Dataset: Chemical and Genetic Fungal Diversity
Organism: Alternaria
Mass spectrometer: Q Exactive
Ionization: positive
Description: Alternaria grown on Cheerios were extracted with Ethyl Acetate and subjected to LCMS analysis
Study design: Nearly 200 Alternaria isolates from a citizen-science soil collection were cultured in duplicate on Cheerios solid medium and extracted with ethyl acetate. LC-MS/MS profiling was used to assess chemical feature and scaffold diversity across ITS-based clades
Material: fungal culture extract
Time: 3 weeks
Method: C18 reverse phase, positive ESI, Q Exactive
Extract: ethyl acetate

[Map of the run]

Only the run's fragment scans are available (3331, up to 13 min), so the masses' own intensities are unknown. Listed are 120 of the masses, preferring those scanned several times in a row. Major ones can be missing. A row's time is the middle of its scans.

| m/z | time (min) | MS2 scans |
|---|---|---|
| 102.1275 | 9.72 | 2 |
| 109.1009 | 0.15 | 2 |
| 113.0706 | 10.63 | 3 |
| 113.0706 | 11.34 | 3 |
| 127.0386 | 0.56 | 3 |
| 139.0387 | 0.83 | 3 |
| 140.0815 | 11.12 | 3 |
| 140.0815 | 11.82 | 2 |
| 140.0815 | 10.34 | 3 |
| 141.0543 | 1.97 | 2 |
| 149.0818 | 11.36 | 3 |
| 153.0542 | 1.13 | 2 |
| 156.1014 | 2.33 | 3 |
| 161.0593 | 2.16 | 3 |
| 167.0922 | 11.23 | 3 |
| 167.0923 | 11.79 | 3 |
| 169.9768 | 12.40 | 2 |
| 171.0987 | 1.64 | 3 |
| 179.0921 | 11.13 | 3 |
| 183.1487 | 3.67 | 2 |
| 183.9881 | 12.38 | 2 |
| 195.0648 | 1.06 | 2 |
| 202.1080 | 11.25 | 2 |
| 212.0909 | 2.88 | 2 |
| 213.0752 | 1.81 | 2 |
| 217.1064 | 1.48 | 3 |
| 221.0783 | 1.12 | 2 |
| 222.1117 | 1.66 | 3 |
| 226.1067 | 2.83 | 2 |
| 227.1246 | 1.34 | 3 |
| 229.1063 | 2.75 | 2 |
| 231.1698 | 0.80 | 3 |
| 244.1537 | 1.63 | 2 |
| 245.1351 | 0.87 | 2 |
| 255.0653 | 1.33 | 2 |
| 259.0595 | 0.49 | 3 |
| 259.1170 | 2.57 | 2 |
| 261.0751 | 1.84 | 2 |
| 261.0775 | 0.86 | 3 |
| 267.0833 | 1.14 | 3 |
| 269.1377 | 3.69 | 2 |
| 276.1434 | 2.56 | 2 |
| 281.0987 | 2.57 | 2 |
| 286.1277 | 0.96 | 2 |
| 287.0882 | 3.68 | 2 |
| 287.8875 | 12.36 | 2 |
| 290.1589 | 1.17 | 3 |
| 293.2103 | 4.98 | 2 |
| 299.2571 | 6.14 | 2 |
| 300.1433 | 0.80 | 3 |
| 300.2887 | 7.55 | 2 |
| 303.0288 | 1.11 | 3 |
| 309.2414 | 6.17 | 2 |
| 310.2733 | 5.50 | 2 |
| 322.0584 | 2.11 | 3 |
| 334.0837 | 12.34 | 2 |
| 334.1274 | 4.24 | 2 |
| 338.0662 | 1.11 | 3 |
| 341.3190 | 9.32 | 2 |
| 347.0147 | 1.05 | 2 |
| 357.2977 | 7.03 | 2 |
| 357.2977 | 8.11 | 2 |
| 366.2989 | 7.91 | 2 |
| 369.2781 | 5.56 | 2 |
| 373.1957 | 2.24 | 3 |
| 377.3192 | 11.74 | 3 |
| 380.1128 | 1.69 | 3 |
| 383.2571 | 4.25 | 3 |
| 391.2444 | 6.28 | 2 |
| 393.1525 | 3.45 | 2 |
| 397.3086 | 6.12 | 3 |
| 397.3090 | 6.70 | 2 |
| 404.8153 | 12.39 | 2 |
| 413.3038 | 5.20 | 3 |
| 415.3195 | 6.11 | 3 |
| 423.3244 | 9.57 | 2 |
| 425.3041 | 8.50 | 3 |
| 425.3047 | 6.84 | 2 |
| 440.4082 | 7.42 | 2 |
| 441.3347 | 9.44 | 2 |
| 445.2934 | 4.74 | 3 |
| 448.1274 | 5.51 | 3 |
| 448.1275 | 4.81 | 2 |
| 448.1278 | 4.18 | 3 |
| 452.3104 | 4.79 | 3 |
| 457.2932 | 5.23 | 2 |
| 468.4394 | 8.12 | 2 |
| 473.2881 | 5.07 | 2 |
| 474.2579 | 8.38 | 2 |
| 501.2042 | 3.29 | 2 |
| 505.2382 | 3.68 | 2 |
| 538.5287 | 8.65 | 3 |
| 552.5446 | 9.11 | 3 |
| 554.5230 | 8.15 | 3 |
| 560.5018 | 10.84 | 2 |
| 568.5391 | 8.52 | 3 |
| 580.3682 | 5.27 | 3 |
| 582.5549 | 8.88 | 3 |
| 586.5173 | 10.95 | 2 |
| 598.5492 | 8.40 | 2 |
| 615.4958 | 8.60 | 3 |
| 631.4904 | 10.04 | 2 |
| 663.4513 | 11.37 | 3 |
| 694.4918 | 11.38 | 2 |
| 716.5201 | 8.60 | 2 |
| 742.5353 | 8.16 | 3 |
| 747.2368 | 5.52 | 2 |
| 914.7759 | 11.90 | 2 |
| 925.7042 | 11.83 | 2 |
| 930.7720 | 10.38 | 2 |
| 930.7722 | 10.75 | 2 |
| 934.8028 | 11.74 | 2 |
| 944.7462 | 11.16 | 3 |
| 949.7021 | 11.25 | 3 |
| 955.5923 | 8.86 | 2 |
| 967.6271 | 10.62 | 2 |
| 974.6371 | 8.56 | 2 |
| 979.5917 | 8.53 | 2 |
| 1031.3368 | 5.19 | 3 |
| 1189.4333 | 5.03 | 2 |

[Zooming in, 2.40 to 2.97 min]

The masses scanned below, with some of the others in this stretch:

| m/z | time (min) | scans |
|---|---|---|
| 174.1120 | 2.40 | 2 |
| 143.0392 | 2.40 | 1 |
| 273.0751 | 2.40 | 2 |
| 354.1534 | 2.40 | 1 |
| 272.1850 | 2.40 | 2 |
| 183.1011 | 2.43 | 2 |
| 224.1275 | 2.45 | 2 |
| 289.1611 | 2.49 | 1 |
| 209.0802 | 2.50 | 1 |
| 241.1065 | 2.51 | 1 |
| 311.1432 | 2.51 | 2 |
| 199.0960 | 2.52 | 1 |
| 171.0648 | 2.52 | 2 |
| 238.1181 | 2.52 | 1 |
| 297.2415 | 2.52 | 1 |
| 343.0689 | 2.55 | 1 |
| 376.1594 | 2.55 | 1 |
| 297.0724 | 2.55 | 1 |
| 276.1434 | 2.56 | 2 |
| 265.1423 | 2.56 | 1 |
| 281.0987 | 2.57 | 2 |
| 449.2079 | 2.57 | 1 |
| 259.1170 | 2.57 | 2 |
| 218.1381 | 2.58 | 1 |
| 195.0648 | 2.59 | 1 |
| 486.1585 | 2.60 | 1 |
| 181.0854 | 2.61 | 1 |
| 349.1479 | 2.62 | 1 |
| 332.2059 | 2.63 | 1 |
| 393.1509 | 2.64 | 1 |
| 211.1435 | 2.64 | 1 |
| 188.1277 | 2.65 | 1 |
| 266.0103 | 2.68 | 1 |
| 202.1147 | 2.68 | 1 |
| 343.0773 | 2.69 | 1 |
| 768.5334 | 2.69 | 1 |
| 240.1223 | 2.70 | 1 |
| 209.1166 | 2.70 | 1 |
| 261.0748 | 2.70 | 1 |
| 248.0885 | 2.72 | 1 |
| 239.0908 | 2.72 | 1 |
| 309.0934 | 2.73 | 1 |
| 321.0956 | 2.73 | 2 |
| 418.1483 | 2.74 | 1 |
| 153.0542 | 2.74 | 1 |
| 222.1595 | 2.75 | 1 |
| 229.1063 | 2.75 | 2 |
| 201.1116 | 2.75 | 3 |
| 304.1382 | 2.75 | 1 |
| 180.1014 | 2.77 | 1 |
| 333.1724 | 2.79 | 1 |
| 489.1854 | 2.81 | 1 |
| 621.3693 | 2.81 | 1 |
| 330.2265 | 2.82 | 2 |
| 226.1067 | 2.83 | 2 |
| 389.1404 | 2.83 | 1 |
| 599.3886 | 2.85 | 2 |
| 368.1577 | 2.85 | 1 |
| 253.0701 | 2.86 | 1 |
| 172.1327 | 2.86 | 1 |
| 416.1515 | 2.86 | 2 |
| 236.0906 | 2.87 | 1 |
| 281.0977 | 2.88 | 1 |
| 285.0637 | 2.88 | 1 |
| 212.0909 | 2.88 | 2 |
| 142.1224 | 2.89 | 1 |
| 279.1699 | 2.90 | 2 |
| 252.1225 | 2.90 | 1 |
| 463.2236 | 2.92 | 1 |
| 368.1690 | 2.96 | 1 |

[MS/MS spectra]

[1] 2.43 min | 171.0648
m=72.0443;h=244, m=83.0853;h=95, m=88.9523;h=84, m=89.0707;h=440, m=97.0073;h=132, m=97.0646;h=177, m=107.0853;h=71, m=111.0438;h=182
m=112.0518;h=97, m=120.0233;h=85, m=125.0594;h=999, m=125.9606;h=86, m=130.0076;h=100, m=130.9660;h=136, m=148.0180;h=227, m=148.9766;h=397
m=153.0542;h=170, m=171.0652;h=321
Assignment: Likely formula C8H10O4 ([M+H]+, ion C8H11O4+).

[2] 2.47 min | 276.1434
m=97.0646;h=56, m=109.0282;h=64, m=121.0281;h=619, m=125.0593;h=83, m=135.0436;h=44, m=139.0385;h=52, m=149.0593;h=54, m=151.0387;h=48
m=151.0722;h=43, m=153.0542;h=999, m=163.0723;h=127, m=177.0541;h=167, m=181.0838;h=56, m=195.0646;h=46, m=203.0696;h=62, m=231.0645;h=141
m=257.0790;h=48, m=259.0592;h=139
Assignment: Reads as calcium adduct ion (CaC7H25N4O3Na+).

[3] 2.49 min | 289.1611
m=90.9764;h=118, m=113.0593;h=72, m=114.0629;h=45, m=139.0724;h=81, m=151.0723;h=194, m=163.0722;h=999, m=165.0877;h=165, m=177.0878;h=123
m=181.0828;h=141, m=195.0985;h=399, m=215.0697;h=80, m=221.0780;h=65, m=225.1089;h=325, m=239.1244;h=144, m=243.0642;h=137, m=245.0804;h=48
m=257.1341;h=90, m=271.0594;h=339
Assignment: Likely formula C10H20N6O4 ([M+H]+, ion C10H21N6O4+).

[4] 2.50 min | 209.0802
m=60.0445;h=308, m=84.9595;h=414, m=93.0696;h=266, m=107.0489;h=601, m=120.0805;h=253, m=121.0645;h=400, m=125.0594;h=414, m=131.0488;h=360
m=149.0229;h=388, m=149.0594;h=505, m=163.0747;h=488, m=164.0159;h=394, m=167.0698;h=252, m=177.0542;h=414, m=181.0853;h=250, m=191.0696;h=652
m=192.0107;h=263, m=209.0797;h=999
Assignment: Mass differences fit H2O to 191.0696, CH4O to 177.0542, CH2O2 to 163.0747, C2H4O2 to 149.0594. Fragments with one fitting formula: 125.0594 C7H9O2+, 121.0645 C8H9O+, 107.0489 C7H7O+, 93.0696 C7H9+, 60.0445 C2H6NO+. No formula scored well. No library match.

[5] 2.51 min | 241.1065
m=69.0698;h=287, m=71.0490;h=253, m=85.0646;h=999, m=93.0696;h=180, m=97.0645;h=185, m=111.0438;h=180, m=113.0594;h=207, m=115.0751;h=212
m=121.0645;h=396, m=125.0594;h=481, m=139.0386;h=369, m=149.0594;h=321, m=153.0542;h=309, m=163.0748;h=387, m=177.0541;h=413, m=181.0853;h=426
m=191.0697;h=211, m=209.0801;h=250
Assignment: Likely formula C12H16O5 ([M+H]+, ion C12H17O5+).
Fragment ions:
  69.0698: C5H9+
  71.0490: C4H7O+
  85.0646: C5H9O+
  93.0696: C7H9+
  97.0645: C6H9O+
  111.0438: C6H7O2+
  113.0594: C6H9O2+
  115.0751: C6H11O2+
  121.0645: C8H9O+
  125.0594: C7H9O2+
  139.0386: C7H7O3+
  149.0594: C9H9O2+ (C3H8O3 lost)
  153.0542: C8H9O3+ (C4H8O2 lost)
  163.0748: C10H11O2+ (C2H6O3 lost)
  177.0541: C10H9O3+
  181.0853: C10H13O3+ (C2H4O2 lost)
  191.0697: C11H11O3+
  209.0801: C11H13O4+ (CH4O lost)

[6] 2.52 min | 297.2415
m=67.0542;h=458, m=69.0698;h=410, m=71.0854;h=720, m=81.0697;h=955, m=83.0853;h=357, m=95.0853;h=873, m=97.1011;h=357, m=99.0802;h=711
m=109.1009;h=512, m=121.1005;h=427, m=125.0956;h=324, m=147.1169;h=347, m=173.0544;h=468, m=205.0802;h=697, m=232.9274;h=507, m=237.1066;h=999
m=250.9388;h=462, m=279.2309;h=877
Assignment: The ion is C18H33O3+.
Fragment ions:
  67.0542: C5H7+
  69.0698: C5H9+
  71.0854: C5H11+
  81.0697: C6H9+
  83.0853: C6H11+
  95.0853: C7H11+
  97.1011: C7H13+
  99.0802: C6H11O+
  109.1009: C8H13+
  125.0956: C8H13O+
  147.1169: C11H15+
  279.2309: C18H31O2+ (H2O lost)

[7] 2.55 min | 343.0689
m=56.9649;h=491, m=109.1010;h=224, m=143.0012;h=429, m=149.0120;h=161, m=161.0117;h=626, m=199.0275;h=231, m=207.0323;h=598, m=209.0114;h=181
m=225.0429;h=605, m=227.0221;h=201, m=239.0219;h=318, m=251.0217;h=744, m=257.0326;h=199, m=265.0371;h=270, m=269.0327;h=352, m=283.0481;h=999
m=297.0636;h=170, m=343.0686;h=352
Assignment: Reads as metal adduct ion.

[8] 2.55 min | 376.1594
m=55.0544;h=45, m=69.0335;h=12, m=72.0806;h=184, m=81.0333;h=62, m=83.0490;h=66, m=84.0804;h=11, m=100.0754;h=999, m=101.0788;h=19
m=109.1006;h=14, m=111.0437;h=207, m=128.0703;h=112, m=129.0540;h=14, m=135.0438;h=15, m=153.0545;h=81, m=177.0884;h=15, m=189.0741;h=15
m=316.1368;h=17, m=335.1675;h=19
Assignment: Likely formula C16H25NO9 ([M+H]+, ion C16H26NO9+).
Fragment ions:
  55.0544: C4H7+
  72.0806: C4H10N+
  81.0333: C5H5O+
  83.0490: C5H7O+
  100.0754: C5H10NO+
  111.0437: C6H7O2+
  128.0703: C6H10NO2+
  153.0545: C8H9O3+

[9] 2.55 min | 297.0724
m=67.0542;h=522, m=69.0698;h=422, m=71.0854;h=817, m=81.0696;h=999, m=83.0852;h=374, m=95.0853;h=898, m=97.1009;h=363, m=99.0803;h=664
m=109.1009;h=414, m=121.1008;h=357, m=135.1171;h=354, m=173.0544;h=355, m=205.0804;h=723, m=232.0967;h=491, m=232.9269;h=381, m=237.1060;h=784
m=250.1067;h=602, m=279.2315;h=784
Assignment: Best ion formula, uncertain: C15H14NaO5+. This scan alone may not settle the call.

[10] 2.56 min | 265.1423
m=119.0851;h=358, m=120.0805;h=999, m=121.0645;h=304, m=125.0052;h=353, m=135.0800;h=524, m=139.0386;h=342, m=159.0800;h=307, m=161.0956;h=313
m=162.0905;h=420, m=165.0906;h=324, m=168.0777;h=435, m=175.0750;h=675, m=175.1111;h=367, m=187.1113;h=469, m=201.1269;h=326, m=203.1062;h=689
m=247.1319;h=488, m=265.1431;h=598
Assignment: Mass differences fit H2O to 247.1319, CH2O2 + H2O to 201.1269, C6H10O4 to 119.0851. Fragments with one fitting formula: 139.0386 C7H7O3+, 135.0800 C9H11O+, 121.0645 C8H9O+, 120.0805 C8H10N+, 119.0851 C9H11+. Commonly read as 120.0805 (phenylalanine immonium), though other structures fit. No formula scored well. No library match.

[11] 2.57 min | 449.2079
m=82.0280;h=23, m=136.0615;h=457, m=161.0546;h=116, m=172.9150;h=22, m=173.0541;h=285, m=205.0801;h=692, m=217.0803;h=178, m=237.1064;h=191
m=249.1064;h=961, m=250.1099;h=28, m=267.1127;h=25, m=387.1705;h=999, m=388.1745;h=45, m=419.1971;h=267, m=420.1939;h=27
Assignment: Mass differences fit CH2O to 419.1971. Fragments with one fitting formula: 136.0615 C5H6N5+. Commonly read as 136.0615 (protonated adenine), though other structures fit. No formula scored well. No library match.

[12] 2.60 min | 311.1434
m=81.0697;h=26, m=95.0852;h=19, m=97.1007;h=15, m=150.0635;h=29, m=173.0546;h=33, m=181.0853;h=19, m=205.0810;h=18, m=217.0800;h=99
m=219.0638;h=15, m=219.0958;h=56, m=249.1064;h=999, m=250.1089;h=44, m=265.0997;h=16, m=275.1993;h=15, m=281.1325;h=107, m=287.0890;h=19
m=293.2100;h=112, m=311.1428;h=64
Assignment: Elutes with scan 3, and together they fit one molecule, C10H20N6O4, as [M+H]+ there and [M+Na]+ here. That would make the ion C10H20N6NaO4+.
Fragment ions:
  219.0958: C7H12N6NaO+ (C3H8O3 lost)
  249.1064: C8H14N6NaO2+ (C2H6O2 lost)
  281.1325: C9H18N6NaO3+ (CH2O lost)
  311.1428: precursor

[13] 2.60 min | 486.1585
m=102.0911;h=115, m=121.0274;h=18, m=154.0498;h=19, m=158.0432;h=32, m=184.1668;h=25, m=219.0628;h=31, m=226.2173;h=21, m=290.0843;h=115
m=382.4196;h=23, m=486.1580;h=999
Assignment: Fragments with one fitting formula: 154.0498 C7H8NO3+, 102.0911 C5H12NO+. No formula scored well. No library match.

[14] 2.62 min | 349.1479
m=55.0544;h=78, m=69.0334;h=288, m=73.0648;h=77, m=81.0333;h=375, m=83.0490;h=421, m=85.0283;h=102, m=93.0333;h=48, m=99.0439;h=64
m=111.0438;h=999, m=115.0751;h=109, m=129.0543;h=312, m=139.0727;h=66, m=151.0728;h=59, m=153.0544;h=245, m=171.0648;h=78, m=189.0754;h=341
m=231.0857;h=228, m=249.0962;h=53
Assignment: The ion is C15H25O9+.
Fragment ions:
  55.0544: C4H7+
  69.0334: C4H5O+
  73.0648: C4H9O+
  81.0333: C5H5O+
  83.0490: C5H7O+
  85.0283: C4H5O2+
  93.0333: C6H5O+
  99.0439: C5H7O2+
  111.0438: C6H7O2+
  115.0751: C6H11O2+
  129.0543: C6H9O3+
  153.0544: C8H9O3+
  171.0648: C8H11O4+
  189.0754: C8H13O5+
  231.0857: C10H15O6+
  249.0962: C10H17O7+

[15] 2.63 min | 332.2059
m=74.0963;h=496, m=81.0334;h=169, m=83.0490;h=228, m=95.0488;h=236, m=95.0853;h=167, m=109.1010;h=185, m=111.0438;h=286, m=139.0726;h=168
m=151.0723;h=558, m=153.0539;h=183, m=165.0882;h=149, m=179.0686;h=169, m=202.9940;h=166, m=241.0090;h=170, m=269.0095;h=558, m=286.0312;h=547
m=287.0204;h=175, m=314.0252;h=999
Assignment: Best ion formula, uncertain: C16H30NO6+. This scan alone may not settle the call. Much of the strong signal is not assigned to this ion.

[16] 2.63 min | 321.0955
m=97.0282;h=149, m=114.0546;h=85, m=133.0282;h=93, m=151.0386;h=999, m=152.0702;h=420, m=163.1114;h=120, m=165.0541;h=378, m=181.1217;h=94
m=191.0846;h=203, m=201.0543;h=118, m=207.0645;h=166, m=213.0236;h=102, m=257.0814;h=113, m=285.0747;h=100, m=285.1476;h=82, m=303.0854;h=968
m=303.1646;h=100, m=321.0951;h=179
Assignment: Likely formula C16H16O7 ([M+H]+, ion C16H17O7+).
Ranked candidates for C16H16O7 [M+H]+:
  4'-Methyl-epigallocatechin, COc1c(O)cc(C2Oc3cc(O)cc(O)c3CC2O)cc1O (0.08)
  Oc1cc(O)c2c(c1)OC(Cc1cc(O)c(O)c(O)c1)C(O)C2 (0.06)
  none of these (0.86)
Fragment ions:
  97.0282: C5H5O2+
  133.0282: C8H5O2+
  151.0386: C8H7O3+
  165.0541: C9H9O3+
  191.0846: C15H11+
  201.0543: C12H9O3+
  207.0645: C11H11O4+
  285.0747: C16H13O5+ (2 H2O lost)
  303.0854: C16H15O6+ (H2O lost)
  321.0951: precursor

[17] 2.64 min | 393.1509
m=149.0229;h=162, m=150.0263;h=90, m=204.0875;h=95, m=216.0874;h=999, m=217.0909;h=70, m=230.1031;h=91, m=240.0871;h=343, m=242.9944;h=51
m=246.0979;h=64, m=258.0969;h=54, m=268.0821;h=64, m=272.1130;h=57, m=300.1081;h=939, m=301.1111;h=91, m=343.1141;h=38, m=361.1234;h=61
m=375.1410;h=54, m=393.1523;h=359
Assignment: [M+H]+ of C16H20N6O6; best candidate, uncertain: COC(=O)NC(C(=O)OC)C(O)Cc1c(C)nc2n(C)c3nc[nH]c3c(=O)n12. Likely class: Carboxylic acids and derivatives.
Ranked candidates for C16H20N6O6 [M+H]+:
  COC(=O)NC(C(=O)OC)C(O)Cc1c(C)nc2n(C)c3nc[nH]c3c(=O)n12 (0.66)
  COC(=O)NC(CC(O)c1c(C)nc2n(C)c3nc[nH]c3c(=O)n12)C(=O)OC (in silico) (0.03)
  none of these (0.31)
Fragment ions:
  149.0229: C8H5O3+
  204.0875: C9H10N5O+
  216.0874: C10H10N5O+
  230.1031: C11H12N5O+
  240.0871: C12H10N5O+
  246.0979: C11H12N5O2+
  268.0821: C13H10N5O2+
  300.1081: C14H14N5O3+ (C2H7NO3 lost)
  361.1234: C15H17N6O5+ (CH4O lost)
  375.1410: C16H19N6O5+ (H2O lost)
  393.1523: precursor

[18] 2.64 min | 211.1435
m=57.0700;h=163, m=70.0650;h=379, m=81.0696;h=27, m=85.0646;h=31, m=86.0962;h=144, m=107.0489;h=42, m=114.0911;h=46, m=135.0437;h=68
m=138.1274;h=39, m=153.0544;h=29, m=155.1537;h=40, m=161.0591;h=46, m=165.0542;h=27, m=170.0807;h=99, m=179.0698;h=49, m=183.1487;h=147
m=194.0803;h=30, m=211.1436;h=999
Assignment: Likely formula C11H18N2O2 ([M+H]+, ion C11H19N2O2+). Likely class: Carboxylic acids and derivatives.
Ranked candidates for C11H18N2O2 [M+H]+:
  Cyclo(proline-leucine), CC(C)CC1NC(=O)C2CCCN2C1=O (0.35)
  none of these (0.65)
Fragment ions:
  57.0700: C4H9+
  70.0650: C4H8N+
  81.0696: C6H9+
  85.0646: C5H9O+
  86.0962: C5H12N+
  107.0489: C7H7O+
  114.0911: C6H12NO+ (C5H7NO lost)
  138.1274: C9H16N+ (C2H3NO2 lost)
  155.1537: C9H19N2+ (C2O2 lost)
  183.1487: C10H19N2O+ (CO lost)
  211.1436: precursor

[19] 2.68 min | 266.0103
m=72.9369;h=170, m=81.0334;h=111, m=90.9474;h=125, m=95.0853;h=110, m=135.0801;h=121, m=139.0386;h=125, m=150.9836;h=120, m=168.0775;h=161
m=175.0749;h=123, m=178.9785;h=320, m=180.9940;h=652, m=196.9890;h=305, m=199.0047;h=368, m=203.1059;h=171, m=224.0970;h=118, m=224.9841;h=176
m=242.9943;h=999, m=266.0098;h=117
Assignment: Reads as iron adduct ion (FeC10H12NO4+).

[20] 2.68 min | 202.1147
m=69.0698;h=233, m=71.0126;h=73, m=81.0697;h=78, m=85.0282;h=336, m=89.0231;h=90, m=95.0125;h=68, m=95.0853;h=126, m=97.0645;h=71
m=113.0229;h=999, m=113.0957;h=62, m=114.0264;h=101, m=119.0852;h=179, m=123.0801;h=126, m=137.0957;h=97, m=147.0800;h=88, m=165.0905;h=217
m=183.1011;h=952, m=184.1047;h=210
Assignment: Likely formula C10H16O4 ([M+H]+, ion C10H17O4+). The selected precursor is its M+1 isotope peak.

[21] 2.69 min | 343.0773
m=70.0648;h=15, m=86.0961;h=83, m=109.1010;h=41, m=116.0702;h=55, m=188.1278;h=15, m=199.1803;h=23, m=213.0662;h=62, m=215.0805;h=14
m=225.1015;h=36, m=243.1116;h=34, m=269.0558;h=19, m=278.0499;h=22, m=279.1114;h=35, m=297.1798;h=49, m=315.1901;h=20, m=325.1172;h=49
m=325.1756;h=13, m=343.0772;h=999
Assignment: Comes out with scan 16, and together they fit one molecule, C16H16O7, as [M+H]+ there and [M+Na]+ here. Going by this scan only: Fragments with one fitting formula: 116.0702 C5H10NO2+, 109.1010 C8H13+, 86.0961 C5H12N+, 70.0648 C4H8N+. Commonly read as 86.0961 (leucine or isoleucine immonium), 70.0648 (proline immonium), though other structures fit. No formula scored well. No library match.

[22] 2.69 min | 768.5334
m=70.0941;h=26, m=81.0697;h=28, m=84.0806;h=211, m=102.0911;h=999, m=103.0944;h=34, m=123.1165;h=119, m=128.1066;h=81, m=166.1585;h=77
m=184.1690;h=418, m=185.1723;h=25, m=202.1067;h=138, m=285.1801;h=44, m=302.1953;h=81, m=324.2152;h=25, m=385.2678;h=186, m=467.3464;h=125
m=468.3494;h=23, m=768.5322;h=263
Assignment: Fragments with one fitting formula: 166.1585 C11H20N+, 128.1066 C7H14NO+, 123.1165 C9H15+, 102.0911 C5H12NO+, 84.0806 C5H10N+. Commonly read as 84.0806 (lysine or pipecolate immonium), though other structures fit. No formula scored well. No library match.

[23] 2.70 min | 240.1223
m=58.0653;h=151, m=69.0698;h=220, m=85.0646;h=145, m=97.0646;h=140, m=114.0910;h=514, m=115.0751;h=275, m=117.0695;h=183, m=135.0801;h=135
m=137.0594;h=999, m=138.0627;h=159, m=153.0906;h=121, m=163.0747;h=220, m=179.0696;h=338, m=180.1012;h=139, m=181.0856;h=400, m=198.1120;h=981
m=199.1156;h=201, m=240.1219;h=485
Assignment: Likely formula C12H17NO4 ([M+H]+, ion C12H18NO4+).
Fragment ions:
  58.0653: C3H8N+
  69.0698: C5H9+
  85.0646: C5H9O+
  97.0646: C6H9O+
  114.0910: C6H12NO+
  115.0751: C6H11O2+
  117.0695: C9H9+
  135.0801: C9H11O+
  137.0594: C8H9O2+
  153.0906: C9H13O2+ (C3H5NO2 lost)
  163.0747: C10H11O2+ (C2H7NO2 lost)
  179.0696: C10H11O3+ (C2H7NO lost)
  180.1012: C10H14NO2+ (C2H4O2 lost)
  181.0856: C10H13O3+ (C2H5NO lost)
  198.1120: C10H16NO3+ (C2H2O lost)
  240.1219: precursor

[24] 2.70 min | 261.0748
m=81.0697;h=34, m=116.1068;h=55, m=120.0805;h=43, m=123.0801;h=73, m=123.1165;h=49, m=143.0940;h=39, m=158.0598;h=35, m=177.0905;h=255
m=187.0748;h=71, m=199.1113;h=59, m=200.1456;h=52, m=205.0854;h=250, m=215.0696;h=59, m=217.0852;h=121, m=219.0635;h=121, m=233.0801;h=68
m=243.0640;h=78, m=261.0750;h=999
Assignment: Mass differences fit H2O to 243.0640, C2H2O to 219.0635, CO2 to 217.0852, C2H2O3 to 187.0748. Fragments with one fitting formula: 123.0801 C8H11O+, 116.1068 C6H14NO+, 81.0697 C6H9+. No formula scored well. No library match.

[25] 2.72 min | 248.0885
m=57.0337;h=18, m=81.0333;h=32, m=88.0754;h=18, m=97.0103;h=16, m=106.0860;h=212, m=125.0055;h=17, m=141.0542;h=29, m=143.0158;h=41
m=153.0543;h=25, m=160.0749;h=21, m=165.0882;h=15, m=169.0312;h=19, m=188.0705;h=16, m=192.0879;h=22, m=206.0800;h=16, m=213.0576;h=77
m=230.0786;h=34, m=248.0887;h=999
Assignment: Best ion formula, uncertain: C11H15NNaO4+.
Ranked candidates for C11H15NO4 [M+Na]+:
  Etilevodopa, CCOC(=O)C(N)Cc1ccc(O)c(O)c1 (0.35)
  none of these (0.65)
Fragment ions:
  57.0337: C3H5O+
  81.0333: C5H5O+
  88.0754: C4H10NO+
  106.0860: C4H12NO2+
  141.0542: C7H9O3+
  153.0543: C8H9O3+ (C3H6NNaO lost)
  160.0749: C10H10NO+
  165.0882: C8H14NaO2+ (C3HNO2 lost)
  188.0705: C11H10NO2+
  206.0800: C11H12NO3+
  230.0786: C11H13NNaO3+ (H2O lost)
  248.0887: precursor

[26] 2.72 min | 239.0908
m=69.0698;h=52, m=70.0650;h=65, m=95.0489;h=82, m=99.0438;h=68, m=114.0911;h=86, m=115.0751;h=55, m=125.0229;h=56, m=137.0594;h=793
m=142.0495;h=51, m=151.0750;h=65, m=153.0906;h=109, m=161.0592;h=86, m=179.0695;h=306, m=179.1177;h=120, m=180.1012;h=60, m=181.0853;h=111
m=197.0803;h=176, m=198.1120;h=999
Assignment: Likely formula C12H14O5 ([M+H]+, ion C12H15O5+).
Fragment ions:
  69.0698: C5H9+
  95.0489: C6H7O+
  99.0438: C5H7O2+
  115.0751: C6H11O2+
  125.0229: C6H5O3+
  137.0594: C8H9O2+
  151.0750: C9H11O2+ (C3H4O3 lost)
  153.0906: C9H13O2+ (C3H2O3 lost)
  161.0592: C10H9O2+ (C2H6O3 lost)
  179.0695: C10H11O3+ (C2H4O2 lost)
  181.0853: C10H13O3+ (C2H2O2 lost)
  197.0803: C10H13O4+ (C2H2O lost)

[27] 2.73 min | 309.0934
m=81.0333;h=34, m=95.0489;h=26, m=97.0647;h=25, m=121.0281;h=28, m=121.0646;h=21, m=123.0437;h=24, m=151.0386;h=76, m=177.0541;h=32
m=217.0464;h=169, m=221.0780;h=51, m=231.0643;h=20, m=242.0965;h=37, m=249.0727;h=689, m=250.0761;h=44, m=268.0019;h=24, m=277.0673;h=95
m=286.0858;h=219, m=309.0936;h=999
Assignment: Likely formula C13H18O7 ([M+Na]+, ion C13H18NaO7+).
Fragment ions:
  81.0333: C5H5O+
  121.0281: C7H5O2+
  151.0386: C8H7O3+
  177.0541: C10H9O3+
  217.0464: C10H10NaO4+ (C3H8O3 lost)
  221.0780: C10H14NaO4+ (C3H4O3 lost)
  249.0727: C11H14NaO5+ (C2H4O2 lost)
  277.0673: C12H14NaO6+ (CH4O lost)
  309.0936: precursor

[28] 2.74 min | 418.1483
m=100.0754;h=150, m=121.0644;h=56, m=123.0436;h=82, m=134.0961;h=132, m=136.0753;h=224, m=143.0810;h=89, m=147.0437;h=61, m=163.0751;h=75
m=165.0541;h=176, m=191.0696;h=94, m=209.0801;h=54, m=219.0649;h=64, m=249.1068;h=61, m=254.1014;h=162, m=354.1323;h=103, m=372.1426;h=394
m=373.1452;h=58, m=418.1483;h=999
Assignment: Best ion formula, uncertain: C21H24NO8+. Likely class: Carboxylic acids and derivatives.
Fragment ions:
  100.0754: C5H10NO+
  121.0644: C8H9O+
  123.0436: C7H7O2+
  134.0961: C9H12N+
  136.0753: C8H10NO+
  147.0437: C9H7O2+
  163.0751: C10H11O2+
  165.0541: C9H9O3+
  191.0696: C11H11O3+
  209.0801: C11H13O4+
  219.0649: C12H11O4+
  254.1014: C12H16NO5+
  354.1323: C20H20NO5+ (CH2O2 + H2O lost)
  372.1426: C20H22NO6+ (CH2O2 lost)
  418.1483: precursor

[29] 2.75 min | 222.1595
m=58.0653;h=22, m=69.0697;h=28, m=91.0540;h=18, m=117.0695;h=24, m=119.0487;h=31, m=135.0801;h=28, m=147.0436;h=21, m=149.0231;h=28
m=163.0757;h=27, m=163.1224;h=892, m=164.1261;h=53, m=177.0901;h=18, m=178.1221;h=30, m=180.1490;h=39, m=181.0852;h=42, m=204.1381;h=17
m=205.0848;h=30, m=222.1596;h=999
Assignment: Best ion formula, uncertain: C12H20N3O+.
Fragment ions:
  163.1224: C10H15N2+ (C2H5NO lost)
  180.1490: C10H18N3+ (C2H2O lost)
  222.1596: precursor

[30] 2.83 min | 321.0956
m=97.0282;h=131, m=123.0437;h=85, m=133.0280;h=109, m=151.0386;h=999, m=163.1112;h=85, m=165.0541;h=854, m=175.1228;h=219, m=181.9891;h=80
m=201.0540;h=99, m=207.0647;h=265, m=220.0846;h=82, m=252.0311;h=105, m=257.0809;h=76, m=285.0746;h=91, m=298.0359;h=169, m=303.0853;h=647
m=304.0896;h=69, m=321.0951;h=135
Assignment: Likely formula C16H16O7 ([M+H]+, ion C16H17O7+).
Fragment ions:
  97.0282: C5H5O2+
  123.0437: C7H7O2+
  133.0280: C8H5O2+
  151.0386: C8H7O3+
  165.0541: C9H9O3+
  201.0540: C12H9O3+
  207.0647: C11H11O4+
  257.0809: C15H13O4+ (CH2O2 + H2O lost)
  285.0746: C16H13O5+ (2 H2O lost)
  303.0853: C16H15O6+ (H2O lost)
  321.0951: precursor

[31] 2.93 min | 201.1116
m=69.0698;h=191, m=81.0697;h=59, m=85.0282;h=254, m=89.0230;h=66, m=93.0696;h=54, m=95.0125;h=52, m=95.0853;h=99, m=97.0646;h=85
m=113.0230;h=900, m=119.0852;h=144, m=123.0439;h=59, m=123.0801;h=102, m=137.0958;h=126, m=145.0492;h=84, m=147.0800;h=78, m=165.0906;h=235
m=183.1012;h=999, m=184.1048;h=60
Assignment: The ion is C10H17O4+.
Fragment ions:
  69.0698: C5H9+
  81.0697: C6H9+
  85.0282: C4H5O2+
  89.0230: C3H5O3+
  93.0696: C7H9+
  95.0125: C5H3O2+
  95.0853: C7H11+
  97.0646: C6H9O+
  113.0230: C5H5O3+ (C5H12O lost)
  119.0852: C9H11+
  123.0439: C7H7O2+
  123.0801: C8H11O+ (C2H6O3 lost)
  137.0958: C9H13O+ (CH2O2 + H2O lost)
  145.0492: C6H9O4+ (C4H8 lost)
  147.0800: C10H11O+ (3 H2O lost)
  165.0906: C10H13O2+ (2 H2O lost)
  183.1012: C10H15O3+ (H2O lost)

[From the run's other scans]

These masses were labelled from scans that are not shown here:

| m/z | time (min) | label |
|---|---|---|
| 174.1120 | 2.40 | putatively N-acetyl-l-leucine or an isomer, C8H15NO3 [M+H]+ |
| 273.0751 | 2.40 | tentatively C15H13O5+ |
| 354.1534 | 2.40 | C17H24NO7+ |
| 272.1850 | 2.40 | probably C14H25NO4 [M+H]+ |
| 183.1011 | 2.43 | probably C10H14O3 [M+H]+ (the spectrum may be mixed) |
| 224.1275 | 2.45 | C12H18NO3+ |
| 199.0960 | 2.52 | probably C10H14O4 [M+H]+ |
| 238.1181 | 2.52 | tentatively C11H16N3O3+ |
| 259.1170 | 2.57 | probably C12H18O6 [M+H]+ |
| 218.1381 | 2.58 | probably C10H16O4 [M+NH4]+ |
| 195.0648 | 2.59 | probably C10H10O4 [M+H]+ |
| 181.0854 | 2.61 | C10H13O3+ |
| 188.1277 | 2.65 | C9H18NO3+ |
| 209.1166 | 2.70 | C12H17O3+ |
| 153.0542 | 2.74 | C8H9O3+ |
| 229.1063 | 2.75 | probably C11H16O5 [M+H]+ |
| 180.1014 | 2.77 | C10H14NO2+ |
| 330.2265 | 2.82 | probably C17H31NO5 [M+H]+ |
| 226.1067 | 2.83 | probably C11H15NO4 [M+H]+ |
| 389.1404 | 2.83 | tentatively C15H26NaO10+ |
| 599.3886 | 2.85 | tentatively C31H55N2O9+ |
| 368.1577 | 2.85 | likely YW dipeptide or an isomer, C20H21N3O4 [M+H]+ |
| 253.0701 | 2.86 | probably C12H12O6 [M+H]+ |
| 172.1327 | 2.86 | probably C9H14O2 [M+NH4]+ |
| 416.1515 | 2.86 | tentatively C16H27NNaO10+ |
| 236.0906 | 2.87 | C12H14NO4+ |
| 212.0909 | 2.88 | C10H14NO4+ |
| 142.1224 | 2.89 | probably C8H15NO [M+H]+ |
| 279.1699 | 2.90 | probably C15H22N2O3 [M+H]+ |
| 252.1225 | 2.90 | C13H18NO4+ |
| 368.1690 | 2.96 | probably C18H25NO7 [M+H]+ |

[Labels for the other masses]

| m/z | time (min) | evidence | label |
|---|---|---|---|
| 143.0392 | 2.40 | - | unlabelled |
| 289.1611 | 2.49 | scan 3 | probably C10H20N6O4 [M+H]+ |
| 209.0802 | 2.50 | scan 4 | unlabelled |
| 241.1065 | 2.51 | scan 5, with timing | probably [M+H-H2O]+ of the molecule that gives 259.1170 (C12H18O6) |
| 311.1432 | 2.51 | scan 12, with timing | probably [M+Na]+ of the molecule that gives 289.1611 (C10H20N6O4) |
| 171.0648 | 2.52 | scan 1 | probably C8H10O4 [M+H]+ |
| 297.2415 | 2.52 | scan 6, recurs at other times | C18H33O3+ (perhaps background, or a peak's tail) |
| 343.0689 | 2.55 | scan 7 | probably a metal adduct ion |
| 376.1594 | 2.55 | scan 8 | probably C16H25NO9 [M+H]+ |
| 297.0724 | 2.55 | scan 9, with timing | tentatively C15H14NaO5+, though it may just be [M+K]+ of the molecule that gives 259.1170 (C12H18O6) |
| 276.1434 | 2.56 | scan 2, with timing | probably [M+NH4]+ of the molecule that gives 259.1170 (C12H18O6) |
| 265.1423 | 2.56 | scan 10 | unlabelled |
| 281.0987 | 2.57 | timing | probably [M+Na]+ of the molecule that gives 259.1170 (C12H18O6) |
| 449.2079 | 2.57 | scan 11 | unlabelled |
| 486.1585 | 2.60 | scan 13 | unlabelled |
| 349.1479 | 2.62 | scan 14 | C15H25O9+ |
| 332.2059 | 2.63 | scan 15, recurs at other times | tentatively C16H30NO6+ (the spectrum may be mixed) (perhaps background, or a peak's tail) |
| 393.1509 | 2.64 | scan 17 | tentatively COC(=O)NC(C(=O)OC)C(O)Cc1c(C)nc2n(C)c3nc[nH]c3c(=O)n12, C16H20N6O6 [M+H]+ |
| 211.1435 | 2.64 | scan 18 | probably C11H18N2O2 [M+H]+ |
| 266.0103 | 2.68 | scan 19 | probably an iron adduct ion |
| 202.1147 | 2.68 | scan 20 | perhaps an isotope peak of C10H17O4+ |
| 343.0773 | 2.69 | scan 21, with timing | probably [M+Na]+ of the molecule that gives 321.0956 (C16H16O7) |
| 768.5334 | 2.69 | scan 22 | unlabelled |
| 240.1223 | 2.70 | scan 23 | probably C12H17NO4 [M+H]+ |
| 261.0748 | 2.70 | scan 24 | unlabelled |
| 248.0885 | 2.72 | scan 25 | tentatively C11H15NNaO4+ |
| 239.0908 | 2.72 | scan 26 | probably C12H14O5 [M+H]+ |
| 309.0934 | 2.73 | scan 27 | probably C13H18O7 [M+Na]+ |
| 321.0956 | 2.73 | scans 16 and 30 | probably C16H16O7 [M+H]+ |
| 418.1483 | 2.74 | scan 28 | tentatively C21H24NO8+ |
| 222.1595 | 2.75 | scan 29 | tentatively C12H20N3O+ |
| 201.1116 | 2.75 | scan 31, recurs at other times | C10H17O4+ (perhaps background, or a peak's tail) |
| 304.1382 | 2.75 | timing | probably [M+NH4]+ of the molecule that gives 309.0934 (C13H18O7) |
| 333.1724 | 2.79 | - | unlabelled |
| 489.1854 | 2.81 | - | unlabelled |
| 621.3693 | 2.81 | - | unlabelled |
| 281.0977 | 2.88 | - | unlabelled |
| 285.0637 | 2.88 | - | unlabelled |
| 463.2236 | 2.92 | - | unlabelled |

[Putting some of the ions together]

- At 2.49 min, 2 masses probably come from one molecule, C10H20N6O4: 289.1611 [M+H]+ and 311.1432 [M+Na]+.
- At 2.57 min, 4 masses probably come from one molecule, C12H18O6: 259.1170 [M+H]+, 281.0987 [M+Na]+, 276.1434 [M+NH4]+ and 241.1065 [M+H-H2O]+.
- At 2.73 min, 2 masses probably come from one molecule, C13H18O7: 309.0934 [M+Na]+ and 304.1382 [M+NH4]+.
- At 2.73 min, 2 masses probably come from one molecule, C16H16O7: 321.0956 [M+H]+ and 343.0773 [M+Na]+.